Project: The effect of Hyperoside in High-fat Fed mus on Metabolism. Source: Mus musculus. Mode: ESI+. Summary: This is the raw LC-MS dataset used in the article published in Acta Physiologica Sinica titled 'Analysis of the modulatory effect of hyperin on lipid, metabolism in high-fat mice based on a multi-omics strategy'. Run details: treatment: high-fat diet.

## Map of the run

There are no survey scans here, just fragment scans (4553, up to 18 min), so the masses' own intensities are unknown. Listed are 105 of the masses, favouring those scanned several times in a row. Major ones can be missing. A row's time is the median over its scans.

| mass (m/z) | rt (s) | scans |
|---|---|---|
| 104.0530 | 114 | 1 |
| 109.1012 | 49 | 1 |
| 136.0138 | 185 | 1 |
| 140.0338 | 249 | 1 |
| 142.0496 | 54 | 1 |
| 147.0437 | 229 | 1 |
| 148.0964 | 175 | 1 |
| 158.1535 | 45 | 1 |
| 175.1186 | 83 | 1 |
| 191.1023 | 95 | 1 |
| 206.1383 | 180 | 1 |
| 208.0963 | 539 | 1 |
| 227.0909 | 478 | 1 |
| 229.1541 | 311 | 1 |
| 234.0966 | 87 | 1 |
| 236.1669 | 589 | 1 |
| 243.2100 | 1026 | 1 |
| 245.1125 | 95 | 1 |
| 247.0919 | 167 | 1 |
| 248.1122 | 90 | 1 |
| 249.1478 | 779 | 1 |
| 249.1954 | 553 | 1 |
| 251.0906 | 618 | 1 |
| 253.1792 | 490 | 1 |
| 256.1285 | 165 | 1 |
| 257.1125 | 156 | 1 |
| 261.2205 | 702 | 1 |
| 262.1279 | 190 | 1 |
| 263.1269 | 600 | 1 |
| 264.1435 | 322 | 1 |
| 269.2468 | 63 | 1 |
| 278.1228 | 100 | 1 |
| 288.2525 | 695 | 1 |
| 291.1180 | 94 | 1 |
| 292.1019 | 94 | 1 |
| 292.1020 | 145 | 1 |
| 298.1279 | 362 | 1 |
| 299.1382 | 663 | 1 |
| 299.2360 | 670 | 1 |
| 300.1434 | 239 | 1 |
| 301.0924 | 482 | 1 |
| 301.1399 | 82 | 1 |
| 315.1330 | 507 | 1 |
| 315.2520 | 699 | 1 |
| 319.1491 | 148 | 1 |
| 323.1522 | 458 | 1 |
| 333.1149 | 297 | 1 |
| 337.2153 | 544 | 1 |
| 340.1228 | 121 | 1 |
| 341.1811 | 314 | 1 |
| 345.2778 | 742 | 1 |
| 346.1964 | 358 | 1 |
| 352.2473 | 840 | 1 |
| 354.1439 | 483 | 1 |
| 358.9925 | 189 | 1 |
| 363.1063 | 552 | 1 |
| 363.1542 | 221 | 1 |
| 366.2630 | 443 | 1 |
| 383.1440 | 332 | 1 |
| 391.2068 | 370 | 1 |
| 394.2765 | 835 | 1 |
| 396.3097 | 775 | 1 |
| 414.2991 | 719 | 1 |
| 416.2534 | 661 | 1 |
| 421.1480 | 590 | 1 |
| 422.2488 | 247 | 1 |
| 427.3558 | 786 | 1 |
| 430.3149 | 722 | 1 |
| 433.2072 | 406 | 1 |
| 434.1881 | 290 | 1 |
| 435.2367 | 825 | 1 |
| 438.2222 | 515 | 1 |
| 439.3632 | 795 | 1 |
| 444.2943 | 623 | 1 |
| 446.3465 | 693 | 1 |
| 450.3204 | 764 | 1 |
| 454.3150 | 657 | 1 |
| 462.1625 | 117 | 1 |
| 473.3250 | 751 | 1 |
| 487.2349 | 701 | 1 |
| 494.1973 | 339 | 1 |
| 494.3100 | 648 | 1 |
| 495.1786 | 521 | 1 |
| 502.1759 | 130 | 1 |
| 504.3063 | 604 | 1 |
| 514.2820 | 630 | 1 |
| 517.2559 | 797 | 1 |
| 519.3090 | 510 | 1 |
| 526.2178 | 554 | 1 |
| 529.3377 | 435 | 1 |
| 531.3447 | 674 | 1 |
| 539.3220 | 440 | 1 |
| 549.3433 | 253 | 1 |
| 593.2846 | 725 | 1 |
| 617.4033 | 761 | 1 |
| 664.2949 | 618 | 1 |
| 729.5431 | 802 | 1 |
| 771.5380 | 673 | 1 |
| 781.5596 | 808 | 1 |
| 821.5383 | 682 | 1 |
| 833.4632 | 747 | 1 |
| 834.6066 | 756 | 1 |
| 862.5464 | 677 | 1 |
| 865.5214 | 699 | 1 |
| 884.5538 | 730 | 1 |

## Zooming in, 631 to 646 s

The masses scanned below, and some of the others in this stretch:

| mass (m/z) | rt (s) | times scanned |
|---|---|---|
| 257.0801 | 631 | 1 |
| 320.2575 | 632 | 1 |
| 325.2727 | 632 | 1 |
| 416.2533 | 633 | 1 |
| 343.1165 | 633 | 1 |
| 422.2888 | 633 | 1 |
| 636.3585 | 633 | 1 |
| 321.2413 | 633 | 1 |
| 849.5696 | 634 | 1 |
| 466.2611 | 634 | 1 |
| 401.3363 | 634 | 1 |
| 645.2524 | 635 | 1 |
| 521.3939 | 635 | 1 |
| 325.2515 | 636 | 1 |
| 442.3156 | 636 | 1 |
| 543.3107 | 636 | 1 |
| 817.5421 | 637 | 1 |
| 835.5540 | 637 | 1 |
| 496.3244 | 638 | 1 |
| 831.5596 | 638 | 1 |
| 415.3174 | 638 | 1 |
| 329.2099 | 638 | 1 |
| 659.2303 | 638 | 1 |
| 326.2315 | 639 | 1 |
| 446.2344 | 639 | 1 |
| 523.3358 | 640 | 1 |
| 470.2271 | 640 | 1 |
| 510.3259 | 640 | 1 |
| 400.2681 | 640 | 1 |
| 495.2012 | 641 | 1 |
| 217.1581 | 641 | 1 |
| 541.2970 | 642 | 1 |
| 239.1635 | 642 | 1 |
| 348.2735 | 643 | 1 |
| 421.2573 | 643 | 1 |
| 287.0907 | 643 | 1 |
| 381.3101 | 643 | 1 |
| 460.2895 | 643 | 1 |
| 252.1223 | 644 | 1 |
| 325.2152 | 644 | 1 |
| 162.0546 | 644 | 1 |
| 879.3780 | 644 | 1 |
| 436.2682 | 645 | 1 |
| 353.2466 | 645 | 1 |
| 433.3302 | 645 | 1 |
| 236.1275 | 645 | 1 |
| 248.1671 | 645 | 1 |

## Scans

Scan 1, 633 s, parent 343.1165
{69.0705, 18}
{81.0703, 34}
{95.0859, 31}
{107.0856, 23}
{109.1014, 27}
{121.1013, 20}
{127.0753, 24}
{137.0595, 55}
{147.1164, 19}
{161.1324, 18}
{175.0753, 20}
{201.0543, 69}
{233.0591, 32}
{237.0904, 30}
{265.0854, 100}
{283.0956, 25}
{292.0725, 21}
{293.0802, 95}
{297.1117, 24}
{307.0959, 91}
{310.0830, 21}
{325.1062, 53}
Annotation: Ion formula C19H19O6+; adduct and structure open. Confidence 1.00.
Peak formulas, by exact mass: m/z 325.1062 C19H17O5+ (loss of H2O); m/z 310.0830 C18H14O5+•; m/z 307.0959 C19H15O4+ (loss of 2 H2O); m/z 297.1117 C18H17O4+ (loss of CH2O2); m/z 293.0802 C18H13O4+; m/z 292.0725 C18H12O4+•; m/z 283.0956 C17H15O4+ (loss of C2H4O2); m/z 265.0854 C17H13O3+ (loss of C2H6O3); m/z 237.0904 C16H13O2+ (loss of C3H6O4); m/z 233.0591 C16H9O2+; m/z 201.0543 C12H9O3+ (loss of C7H10O3); m/z 175.0753 C11H11O2+ (loss of C8H8O4); m/z 147.1164 C11H15+ (loss of C8H4O6); m/z 137.0595 C8H9O2+; m/z 127.0753 C7H11O2+; m/z 121.1013 C9H13+; m/z 109.1014 C8H13+; m/z 107.0856 C8H11+; m/z 95.0859 C7H11+; m/z 81.0703 C6H9+; m/z 69.0705 C5H9+

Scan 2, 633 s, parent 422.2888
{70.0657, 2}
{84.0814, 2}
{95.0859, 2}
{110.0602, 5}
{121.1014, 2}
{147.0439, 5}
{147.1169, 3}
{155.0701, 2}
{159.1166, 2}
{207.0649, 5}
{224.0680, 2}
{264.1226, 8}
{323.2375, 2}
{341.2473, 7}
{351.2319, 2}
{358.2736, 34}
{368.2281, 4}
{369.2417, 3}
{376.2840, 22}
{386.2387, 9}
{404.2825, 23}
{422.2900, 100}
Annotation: Ion C24H40NO5+, likely [M+H]+ of C24H39NO5; structure open. Confidence 0.82.
Peak formulas, by exact mass: m/z 422.2900 precursor; m/z 376.2840 C23H38NO3+ (loss of CH2O2); m/z 369.2417 C24H33O3+ (loss of 2 H2O + NH3); m/z 358.2736 C23H36NO2+ (loss of CH2O2 + H2O); m/z 351.2319 C24H31O2+; m/z 341.2473 C23H33O2+; m/z 323.2375 C23H31O+; m/z 264.1226 C14H18NO4+ (loss of C10H22O); m/z 207.0649 C11H11O4+; m/z 159.1166 C12H15+; m/z 155.0701 C8H11O3+; m/z 147.1169 C11H15+; m/z 147.0439 C9H7O2+; m/z 121.1014 C9H13+; m/z 110.0602 C6H8NO+; m/z 95.0859 C7H11+; m/z 84.0814 C5H10N+; m/z 70.0657 C4H8N+

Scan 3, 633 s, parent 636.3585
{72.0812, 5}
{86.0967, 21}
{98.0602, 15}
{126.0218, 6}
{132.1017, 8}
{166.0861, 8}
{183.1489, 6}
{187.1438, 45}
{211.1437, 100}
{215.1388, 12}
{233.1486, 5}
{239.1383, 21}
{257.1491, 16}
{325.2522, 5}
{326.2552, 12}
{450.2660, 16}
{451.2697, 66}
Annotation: Fragments with one fitting formula: 132.1017 C6H14NO2+, 98.0602 C5H8NO+, 86.0967 C5H12N+.

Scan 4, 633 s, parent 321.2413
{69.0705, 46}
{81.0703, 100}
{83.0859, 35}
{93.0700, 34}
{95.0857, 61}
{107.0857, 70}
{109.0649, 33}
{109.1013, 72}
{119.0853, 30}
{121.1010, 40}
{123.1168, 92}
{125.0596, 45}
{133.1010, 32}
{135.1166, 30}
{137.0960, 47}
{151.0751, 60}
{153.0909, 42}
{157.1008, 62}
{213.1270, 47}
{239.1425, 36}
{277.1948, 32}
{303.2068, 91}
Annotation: Ion C20H33O3+, likely [M+H]+ of C20H32O3; structure open. Confidence 0.82.
Peak formulas, by exact mass: m/z 157.1008 C12H13+; m/z 153.0909 C9H13O2+ (loss of C11H20O); m/z 151.0751 C9H11O2+ (loss of C11H22O); m/z 137.0960 C9H13O+ (loss of C11H20O2); m/z 135.1166 C10H15+ (loss of C10H18O3); m/z 133.1010 C10H13+ (loss of C10H20O3); m/z 125.0596 C7H9O2+ (loss of C13H24O); m/z 123.1168 C9H15+ (loss of C11H18O3); m/z 121.1010 C9H13+; m/z 119.0853 C9H11+; m/z 109.1013 C8H13+; m/z 109.0649 C7H9O+; m/z 107.0857 C8H11+; m/z 95.0857 C7H11+; m/z 93.0700 C7H9+; m/z 83.0859 C6H11+; m/z 81.0703 C6H9+; m/z 69.0705 C5H9+

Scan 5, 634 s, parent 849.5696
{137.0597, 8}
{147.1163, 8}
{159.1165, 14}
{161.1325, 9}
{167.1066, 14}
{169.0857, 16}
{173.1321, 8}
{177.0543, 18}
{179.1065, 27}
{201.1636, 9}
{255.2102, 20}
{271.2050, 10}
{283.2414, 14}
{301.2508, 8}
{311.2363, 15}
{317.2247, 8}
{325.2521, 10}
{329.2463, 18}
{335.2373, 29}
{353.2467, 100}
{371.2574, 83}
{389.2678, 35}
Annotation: Ion C48H81O12+, likely [2M+H]+ of C24H40O6; structure open. This ion alone may not settle the call. Confidence 0.85.
Peak formulas, by exact mass: m/z 389.2678 C24H37O4+; m/z 371.2574 C24H35O3+; m/z 353.2467 C24H33O2+; m/z 335.2373 C24H31O+; m/z 329.2463 C22H33O2+; m/z 325.2521 C23H33O+; m/z 311.2363 C22H31O+; m/z 283.2414 C21H31+; m/z 271.2050 C19H27O+; m/z 255.2102 C19H27+; m/z 201.1636 C15H21+; m/z 179.1065 C11H15O2+; m/z 177.0543 C10H9O3+; m/z 173.1321 C13H17+; m/z 169.0857 C9H13O3+; m/z 167.1066 C10H15O2+; m/z 161.1325 C12H17+; m/z 159.1165 C12H15+; m/z 147.1163 C11H15+; m/z 137.0597 C8H9O2+

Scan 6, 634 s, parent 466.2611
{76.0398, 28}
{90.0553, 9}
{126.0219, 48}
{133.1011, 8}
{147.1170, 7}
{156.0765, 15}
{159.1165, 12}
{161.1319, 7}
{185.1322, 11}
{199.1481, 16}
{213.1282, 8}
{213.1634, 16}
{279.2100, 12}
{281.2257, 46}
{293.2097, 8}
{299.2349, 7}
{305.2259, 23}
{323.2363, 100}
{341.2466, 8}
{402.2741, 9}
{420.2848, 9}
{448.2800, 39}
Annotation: [M+H-2H2O]+ of C25H43NO7S; a weak lead is CC(CC(=O)NCCS(=O)(=O)O)C1CCC2C3C(O)CC4CC(O)CCC4(C)C3CC(O)C12C or something close to it. Confidence 0.59.
Peak formulas, by exact mass: m/z 341.2466 C23H33O2+ (loss of C2H7NO3S); m/z 323.2363 C23H31O+; m/z 305.2259 C23H29+; m/z 281.2257 C21H29+ (loss of C4H11NO5S); m/z 279.2100 C21H27+; m/z 213.1634 C16H21+; m/z 213.1282 C15H17O+; m/z 199.1481 C15H19+; m/z 185.1322 C14H17+; m/z 161.1319 C12H17+; m/z 159.1165 C12H15+; m/z 147.1170 C11H15+; m/z 133.1011 C10H13+; m/z 126.0219 C2H8NO3S+; m/z 90.0553 C3H8NO2+; m/z 76.0398 C2H6NO2+

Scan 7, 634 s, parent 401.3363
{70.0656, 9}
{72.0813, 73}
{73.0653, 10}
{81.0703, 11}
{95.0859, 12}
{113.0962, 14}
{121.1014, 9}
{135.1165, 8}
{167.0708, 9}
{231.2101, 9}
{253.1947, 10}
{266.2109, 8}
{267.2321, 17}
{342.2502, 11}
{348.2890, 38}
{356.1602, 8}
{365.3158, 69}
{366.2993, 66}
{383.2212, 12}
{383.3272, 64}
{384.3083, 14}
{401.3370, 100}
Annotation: Ion C22H45N2O4+, likely [M+H]+ of C22H44N2O4; structure open. Confidence 0.93.
Peak formulas, by exact mass: m/z 401.3370 precursor; m/z 383.3272 C22H43N2O3+ (loss of H2O); m/z 366.2993 C22H40NO3+ (loss of H2O + NH3); m/z 365.3158 C22H41N2O2+ (loss of 2 H2O); m/z 348.2890 C22H38NO2+ (loss of 2 H2O + NH3); m/z 267.2321 C17H31O2+ (loss of C5H14N2O2); m/z 167.0708 C9H11O3+; m/z 135.1165 C10H15+; m/z 121.1014 C9H13+; m/z 113.0962 C7H13O+; m/z 95.0859 C7H11+; m/z 81.0703 C6H9+; m/z 73.0653 C4H9O+; m/z 72.0813 C4H10N+; m/z 70.0656 C4H8N+

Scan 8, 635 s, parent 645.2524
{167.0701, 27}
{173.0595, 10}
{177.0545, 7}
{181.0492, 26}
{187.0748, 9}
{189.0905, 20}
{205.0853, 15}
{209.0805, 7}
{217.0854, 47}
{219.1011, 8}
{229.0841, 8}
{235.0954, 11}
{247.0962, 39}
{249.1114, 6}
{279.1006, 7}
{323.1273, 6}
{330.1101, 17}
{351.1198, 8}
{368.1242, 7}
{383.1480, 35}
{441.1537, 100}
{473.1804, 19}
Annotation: Ion C33H41O13+, likely [M+H]+ of C33H40O13; structure open. Confidence 0.98.
Ranked candidates for C33H40O13 [M+H]+: COc1cc(C2OCC3C(c4cc(OC)c(OC(CO)C(O)c5ccc(OC)c(O)c5OC)c(OC)c4)OCC23)cc(OC)c1O: 0.09; COc1cc(C(O)C(CO)Oc2c(OC)cc(C3OCC4C(c5cc(OC)c(O)c(OC)c5)OCC34)cc2OC)cc(OC)c1O: 0.08; something else: 0.83
Peak formulas, by exact mass: m/z 473.1804 C25H29O9+ (loss of C8H12O4); m/z 441.1537 C24H25O8+; m/z 383.1480 C22H23O6+; m/z 330.1101 C18H18O6+•; m/z 323.1273 C20H19O4+; m/z 279.1006 C18H15O3+; m/z 249.1114 C14H17O4+; m/z 247.0962 C14H15O4+; m/z 235.0954 C13H15O4+; m/z 219.1011 C13H15O3+; m/z 217.0854 C13H13O3+; m/z 209.0805 C11H13O4+; m/z 205.0853 C12H13O3+; m/z 189.0905 C12H13O2+; m/z 187.0748 C12H11O2+; m/z 181.0492 C9H9O4+; m/z 177.0545 C10H9O3+; m/z 173.0595 C11H9O2+; m/z 167.0701 C9H11O3+

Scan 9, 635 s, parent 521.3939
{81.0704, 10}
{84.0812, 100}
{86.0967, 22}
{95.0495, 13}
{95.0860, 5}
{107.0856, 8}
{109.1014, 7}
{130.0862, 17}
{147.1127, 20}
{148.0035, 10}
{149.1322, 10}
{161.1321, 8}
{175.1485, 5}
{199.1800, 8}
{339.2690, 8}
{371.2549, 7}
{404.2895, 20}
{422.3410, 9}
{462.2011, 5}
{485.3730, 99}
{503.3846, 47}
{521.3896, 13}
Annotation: Ion C30H53N2O5+, likely [M+H]+ of C30H52N2O5; structure open. Confidence 0.90.
Peak formulas, by exact mass: m/z 521.3896 precursor; m/z 503.3846 C30H51N2O4+ (loss of H2O); m/z 485.3730 C30H49N2O3+ (loss of 2 H2O); m/z 422.3410 C29H44NO+; m/z 371.2549 C19H35N2O5+ (loss of C11H18); m/z 199.1800 C11H23N2O+; m/z 175.1485 C13H19+; m/z 161.1321 C12H17+; m/z 149.1322 C11H17+; m/z 147.1127 C6H15N2O2+; m/z 130.0862 C6H12NO2+; m/z 109.1014 C8H13+; m/z 107.0856 C8H11+; m/z 95.0860 C7H11+; m/z 95.0495 C6H7O+; m/z 86.0967 C5H12N+; m/z 84.0812 C5H10N+; m/z 81.0704 C6H9+

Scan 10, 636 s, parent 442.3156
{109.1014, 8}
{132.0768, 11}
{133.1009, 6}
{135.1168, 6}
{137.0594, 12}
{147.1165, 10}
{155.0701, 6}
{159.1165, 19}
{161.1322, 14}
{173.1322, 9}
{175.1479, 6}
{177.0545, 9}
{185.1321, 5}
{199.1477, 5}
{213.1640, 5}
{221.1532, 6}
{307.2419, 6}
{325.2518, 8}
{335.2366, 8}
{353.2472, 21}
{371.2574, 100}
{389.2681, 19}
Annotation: Elutes with scan 5, and the two masses fit one molecule, C24H40O6, as [2M+H]+ there and [M+NH4]+ here. [M+NH4]+ of C24H40O6; a weak lead is alpha-Phocaecholic acid, CC(CC(O)C(=O)O)C1CCC2C3C(O)CC4CC(O)CCC4(C)C3CC(O)C12C or something close to it. Confidence 0.51. Likely class: Steroids and steroid derivatives.
Ranked candidates for C24H40O6 [M+NH4]+: alpha-Phocaecholic acid, CC(CC(O)C(=O)O)C1CCC2C3C(O)CC4CC(O)CCC4(C)C3CC(O)C12C: 0.29; CC(CC(O)C(=O)O)C1CC(O)C2C3C(O)CC4CC(O)CCC4(C)C3CCC12C: 0.11; 1b,3a,7b-Trihydroxy-5b-cholanoic acid, CC12CCC3C(C(O)CC4CC(O)CC(O)C43C)C1CCC2C(O)CCCC(=O)O: 0.08; CC(CCC(=O)O)C1CCC2C3C(O)CC4CC(O)CCC4(CO)C3CC(O)C12C: 0.04; CC(CCC(=O)O)C1(O)CCC2C3C(O)CC4CC(O)CCC4(C)C3CC(O)C21C: 0.03; something else: 0.45
Peak formulas, by exact mass: m/z 389.2681 C24H37O4+ (loss of 2 H2O + NH3); m/z 371.2574 C24H35O3+; m/z 353.2472 C24H33O2+; m/z 325.2518 C23H33O+; m/z 307.2419 C23H31+; m/z 221.1532 C14H21O2+; m/z 213.1640 C16H21+; m/z 199.1477 C15H19+; m/z 185.1321 C14H17+; m/z 177.0545 C10H9O3+; m/z 175.1479 C13H19+; m/z 173.1322 C13H17+; m/z 161.1322 C12H17+; m/z 159.1165 C12H15+; m/z 155.0701 C8H11O3+; m/z 147.1165 C11H15+; m/z 137.0594 C8H9O2+; m/z 135.1168 C10H15+; m/z 133.1009 C10H13+; m/z 109.1014 C8H13+

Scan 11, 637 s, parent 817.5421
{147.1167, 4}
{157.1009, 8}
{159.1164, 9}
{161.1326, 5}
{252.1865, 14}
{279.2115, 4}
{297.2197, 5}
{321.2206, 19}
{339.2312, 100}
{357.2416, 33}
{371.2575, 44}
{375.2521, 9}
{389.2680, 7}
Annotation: Fragments with one fitting formula: 159.1164 C12H15+, 157.1009 C12H13+.

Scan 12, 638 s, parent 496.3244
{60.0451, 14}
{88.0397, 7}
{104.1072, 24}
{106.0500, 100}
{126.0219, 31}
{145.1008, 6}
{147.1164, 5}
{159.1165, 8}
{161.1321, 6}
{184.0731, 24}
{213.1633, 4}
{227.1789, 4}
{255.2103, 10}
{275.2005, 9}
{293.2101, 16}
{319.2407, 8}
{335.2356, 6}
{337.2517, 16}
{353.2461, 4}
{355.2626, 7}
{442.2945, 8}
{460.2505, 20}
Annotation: Fragments with one fitting formula: 161.1321 C12H17+, 159.1165 C12H15+, 147.1164 C11H15+, 145.1008 C11H13+, 106.0500 C3H8NO3+, 104.1072 C5H14NO+, 88.0397 C3H6NO2+.

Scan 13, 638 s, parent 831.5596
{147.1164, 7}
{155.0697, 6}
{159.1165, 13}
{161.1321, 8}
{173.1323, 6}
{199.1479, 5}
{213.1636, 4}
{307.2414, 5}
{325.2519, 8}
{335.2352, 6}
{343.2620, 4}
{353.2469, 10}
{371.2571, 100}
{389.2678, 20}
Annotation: Best ion formula, uncertain: C48H79O11+. Confidence 0.53.
Peak formulas, by exact mass: m/z 389.2678 C24H37O4+; m/z 371.2571 C24H35O3+; m/z 353.2469 C24H33O2+; m/z 343.2620 C23H35O2+; m/z 325.2519 C23H33O+; m/z 307.2414 C23H31+; m/z 213.1636 C16H21+; m/z 199.1479 C15H19+; m/z 173.1323 C13H17+; m/z 161.1321 C12H17+; m/z 159.1165 C12H15+; m/z 155.0697 C8H11O3+; m/z 147.1164 C11H15+

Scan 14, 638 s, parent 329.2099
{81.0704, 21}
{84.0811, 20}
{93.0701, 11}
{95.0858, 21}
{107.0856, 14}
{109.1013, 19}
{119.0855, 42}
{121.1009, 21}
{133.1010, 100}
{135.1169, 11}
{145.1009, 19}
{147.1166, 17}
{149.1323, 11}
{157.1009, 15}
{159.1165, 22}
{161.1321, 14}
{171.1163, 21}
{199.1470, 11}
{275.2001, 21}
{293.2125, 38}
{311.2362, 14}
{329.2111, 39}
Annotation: Fragments with one fitting formula: 171.1163 C13H15+, 161.1321 C12H17+, 159.1165 C12H15+, 157.1009 C12H13+, 149.1323 C11H17+, 147.1166 C11H15+, 145.1009 C11H13+, 135.1169 C10H15+, 133.1010 C10H13+, 121.1009 C9H13+, 119.0855 C9H11+, 109.1013 C8H13+, 107.0856 C8H11+, 95.0858 C7H11+, 93.0701 C7H9+, 84.0811 C5H10N+.

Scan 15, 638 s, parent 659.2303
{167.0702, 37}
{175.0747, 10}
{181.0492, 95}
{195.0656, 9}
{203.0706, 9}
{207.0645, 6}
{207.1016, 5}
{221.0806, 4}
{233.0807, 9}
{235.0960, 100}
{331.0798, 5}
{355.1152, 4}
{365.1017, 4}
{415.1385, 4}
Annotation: Ion C33H39O14+, likely [M+H]+ of C33H38O14; structure open. Confidence 0.93.
Peak formulas, by exact mass: m/z 415.1385 C22H23O8+; m/z 365.1017 C21H17O6+; m/z 235.0960 C13H15O4+; m/z 233.0807 C13H13O4+; m/z 221.0806 C12H13O4+; m/z 207.1016 C12H15O3+; m/z 207.0645 C11H11O4+; m/z 203.0706 C12H11O3+; m/z 195.0656 C10H11O4+; m/z 181.0492 C9H9O4+; m/z 175.0747 C11H11O2+; m/z 167.0702 C9H11O3+

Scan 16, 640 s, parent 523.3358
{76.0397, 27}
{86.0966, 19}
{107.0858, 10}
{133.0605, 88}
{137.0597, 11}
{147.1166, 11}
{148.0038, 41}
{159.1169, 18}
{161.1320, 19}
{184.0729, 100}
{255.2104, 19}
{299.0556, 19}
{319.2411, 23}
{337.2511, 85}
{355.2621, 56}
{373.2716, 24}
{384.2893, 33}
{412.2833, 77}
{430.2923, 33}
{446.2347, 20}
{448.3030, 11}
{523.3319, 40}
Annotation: Fragments with one fitting formula: 161.1320 C12H17+, 159.1169 C12H15+, 147.1166 C11H15+, 137.0597 C8H9O2+, 107.0858 C8H11+, 86.0966 C5H12N+, 76.0397 C2H6NO2+.

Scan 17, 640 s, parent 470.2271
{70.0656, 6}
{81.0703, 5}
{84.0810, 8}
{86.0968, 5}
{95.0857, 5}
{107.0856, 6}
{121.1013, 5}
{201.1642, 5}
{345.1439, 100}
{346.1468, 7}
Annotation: Ranked ion formulas (unconfirmed): C25H32N3O6+ 0.41. Fragments with one fitting formula: 121.1013 C9H13+, 107.0856 C8H11+, 86.0968 C5H12N+, 84.0810 C5H10N+, 70.0656 C4H8N+.

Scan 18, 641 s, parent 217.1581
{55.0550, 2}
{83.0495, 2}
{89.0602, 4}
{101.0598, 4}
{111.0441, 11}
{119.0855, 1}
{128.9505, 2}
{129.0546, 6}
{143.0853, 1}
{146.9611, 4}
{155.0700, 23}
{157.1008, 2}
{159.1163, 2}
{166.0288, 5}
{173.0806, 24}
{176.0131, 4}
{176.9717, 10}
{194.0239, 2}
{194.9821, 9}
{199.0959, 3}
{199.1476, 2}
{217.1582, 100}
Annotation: Best ion formula, uncertain: C15H21O+. This spectrum alone may not be enough to confirm it.

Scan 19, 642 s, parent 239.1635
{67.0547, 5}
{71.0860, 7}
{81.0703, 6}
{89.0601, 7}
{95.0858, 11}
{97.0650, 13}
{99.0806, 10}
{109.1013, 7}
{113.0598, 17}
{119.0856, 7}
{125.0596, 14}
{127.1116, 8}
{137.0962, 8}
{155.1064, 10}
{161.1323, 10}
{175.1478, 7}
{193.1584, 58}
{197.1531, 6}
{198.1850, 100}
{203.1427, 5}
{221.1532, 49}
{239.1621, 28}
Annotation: Ion formula C14H23O3+; adduct and structure open. Confidence 1.00.
Peak formulas, by exact mass: m/z 239.1621 precursor; m/z 221.1532 C14H21O2+ (loss of H2O); m/z 203.1427 C14H19O+ (loss of 2 H2O); m/z 197.1531 C12H21O2+ (loss of C2H2O); m/z 193.1584 C13H21O+ (loss of CH2O2); m/z 175.1478 C13H19+ (loss of CH2O2 + H2O); m/z 161.1323 C12H17+ (loss of C2H6O3); m/z 155.1064 C9H15O2+ (loss of C5H8O); m/z 137.0962 C9H13O+ (loss of C5H10O2); m/z 127.1116 C8H15O+ (loss of C6H8O2); m/z 125.0596 C7H9O2+ (loss of C7H14O); m/z 119.0856 C9H11+ (loss of C5H12O3); m/z 113.0598 C6H9O2+ (loss of C8H14O); m/z 109.1013 C8H13+ (loss of C6H10O3); m/z 99.0806 C6H11O+ (loss of C8H12O2); m/z 97.0650 C6H9O+ (loss of C8H14O2); m/z 95.0858 C7H11+ (loss of C7H12O3); m/z 81.0703 C6H9+ (loss of C8H14O3); m/z 71.0860 C5H11+ (loss of C9H12O3); m/z 67.0547 C5H7+ (loss of C9H16O3)

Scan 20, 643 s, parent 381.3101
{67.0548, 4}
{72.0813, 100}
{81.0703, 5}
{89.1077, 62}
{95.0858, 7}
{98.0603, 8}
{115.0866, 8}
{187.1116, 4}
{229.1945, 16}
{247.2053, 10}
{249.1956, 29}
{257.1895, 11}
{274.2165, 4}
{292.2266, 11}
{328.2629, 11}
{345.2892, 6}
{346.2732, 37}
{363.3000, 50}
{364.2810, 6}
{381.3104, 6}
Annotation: Ion C22H41N2O3+, likely [M+H]+ of C22H40N2O3; structure open. Confidence 0.81.
Ranked candidates for C22H40N2O3 [M+H]+: CCCCCC(O)C=CC1CCC(=O)C1CCCCC(=O)NCCCCN (in silico): 0.11; something else: 0.89
Peak formulas, by exact mass: m/z 381.3104 precursor; m/z 363.3000 C22H39N2O2+ (loss of H2O); m/z 346.2732 C22H36NO2+ (loss of H2O + NH3); m/z 345.2892 C22H37N2O+ (loss of 2 H2O); m/z 328.2629 C22H34NO+ (loss of 2 H2O + NH3); m/z 292.2266 C18H30NO2+ (loss of C4H11NO); m/z 249.1956 C15H25N2O+ (loss of C7H16O2); m/z 247.2053 C17H27O+ (loss of C5H14N2O2); m/z 187.1116 C13H15O+; m/z 115.0866 C5H11N2O+; m/z 98.0603 C5H8NO+; m/z 95.0858 C7H11+; m/z 89.1077 C4H13N2+; m/z 81.0703 C6H9+; m/z 72.0813 C4H10N+; m/z 67.0548 C5H7+

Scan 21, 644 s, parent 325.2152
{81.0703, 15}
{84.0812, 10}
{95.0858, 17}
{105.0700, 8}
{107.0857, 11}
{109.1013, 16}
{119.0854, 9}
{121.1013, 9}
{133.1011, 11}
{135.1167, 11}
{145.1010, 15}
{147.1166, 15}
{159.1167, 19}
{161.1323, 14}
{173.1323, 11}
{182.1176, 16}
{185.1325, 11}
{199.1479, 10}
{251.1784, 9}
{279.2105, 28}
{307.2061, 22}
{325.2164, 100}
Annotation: Precursor loses H2O to 307.2061, CH2O2 to 279.2105. Fragments with one fitting formula: 173.1323 C13H17+, 161.1323 C12H17+, 159.1167 C12H15+, 147.1166 C11H15+, 145.1010 C11H13+, 135.1167 C10H15+, 133.1011 C10H13+, 121.1013 C9H13+, 119.0854 C9H11+, 109.1013 C8H13+, 107.0857 C8H11+, 105.0700 C8H9+, 95.0858 C7H11+, 84.0812 C5H10N+, 81.0703 C6H9+.

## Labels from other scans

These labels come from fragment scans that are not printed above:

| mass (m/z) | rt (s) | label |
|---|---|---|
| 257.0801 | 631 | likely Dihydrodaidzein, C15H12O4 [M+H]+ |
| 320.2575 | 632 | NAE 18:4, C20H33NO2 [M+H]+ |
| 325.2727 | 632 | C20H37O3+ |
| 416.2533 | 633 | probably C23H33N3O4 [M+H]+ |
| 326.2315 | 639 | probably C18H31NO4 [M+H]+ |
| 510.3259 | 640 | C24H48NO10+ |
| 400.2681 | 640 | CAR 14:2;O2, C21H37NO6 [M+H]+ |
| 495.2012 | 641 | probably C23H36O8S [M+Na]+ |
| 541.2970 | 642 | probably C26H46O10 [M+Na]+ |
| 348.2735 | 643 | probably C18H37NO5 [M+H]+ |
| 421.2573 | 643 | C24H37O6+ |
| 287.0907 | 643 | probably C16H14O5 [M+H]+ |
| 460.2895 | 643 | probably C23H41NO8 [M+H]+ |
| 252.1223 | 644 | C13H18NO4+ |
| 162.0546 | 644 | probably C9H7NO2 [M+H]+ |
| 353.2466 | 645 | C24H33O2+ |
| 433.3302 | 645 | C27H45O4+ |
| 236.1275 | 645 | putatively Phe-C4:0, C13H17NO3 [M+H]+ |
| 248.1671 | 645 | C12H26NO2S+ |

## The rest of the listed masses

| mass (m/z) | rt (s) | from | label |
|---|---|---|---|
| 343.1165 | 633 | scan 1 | C19H19O6+ |
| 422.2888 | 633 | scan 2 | probably C24H39NO5 [M+H]+ |
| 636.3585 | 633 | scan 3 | unassigned |
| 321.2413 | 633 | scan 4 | probably C20H32O3 [M+H]+ |
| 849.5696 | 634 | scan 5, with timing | probably [2M+H]+ of the molecule that gives 442.3156 (tentatively alpha-Phocaecholic acid or an isomer) |
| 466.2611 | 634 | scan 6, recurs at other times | tentatively CC(CC(=O)NCCS(=O)(=O)O)C1CCC2C3C(O)CC4CC(O)CCC4(C)C3CC(O)C12C or an isomer, C25H43NO7S [M+H-2H2O]+ (perhaps background, or a peak's tail) |
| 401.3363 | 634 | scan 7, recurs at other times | probably C22H44N2O4 [M+H]+ (perhaps background, or a peak's tail) |
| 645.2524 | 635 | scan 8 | probably C33H40O13 [M+H]+ |
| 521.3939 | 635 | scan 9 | probably C30H52N2O5 [M+H]+ |
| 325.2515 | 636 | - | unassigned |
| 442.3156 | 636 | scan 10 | tentatively alpha-Phocaecholic acid or an isomer, C24H40O6 [M+NH4]+ |
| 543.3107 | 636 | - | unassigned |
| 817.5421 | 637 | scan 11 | unassigned |
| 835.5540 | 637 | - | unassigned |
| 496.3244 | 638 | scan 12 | unassigned |
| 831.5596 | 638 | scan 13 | tentatively C48H79O11+ |
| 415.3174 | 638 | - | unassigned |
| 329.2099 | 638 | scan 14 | unassigned |
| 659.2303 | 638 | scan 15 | probably C33H38O14 [M+H]+ |
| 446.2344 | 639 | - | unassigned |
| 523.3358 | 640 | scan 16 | unassigned |
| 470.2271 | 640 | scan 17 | unassigned |
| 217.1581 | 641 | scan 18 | tentatively C15H21O+ |
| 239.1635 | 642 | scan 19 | C14H23O3+ |
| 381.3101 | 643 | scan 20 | probably C22H40N2O3 [M+H]+ |
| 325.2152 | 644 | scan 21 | unassigned |
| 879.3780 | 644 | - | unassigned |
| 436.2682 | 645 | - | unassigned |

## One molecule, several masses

- At 636 s, 2 masses probably come from one molecule, tentatively alpha-Phocaecholic acid or an isomer (C24H40O6): 442.3156 [M+NH4]+ and 849.5696 [2M+H]+.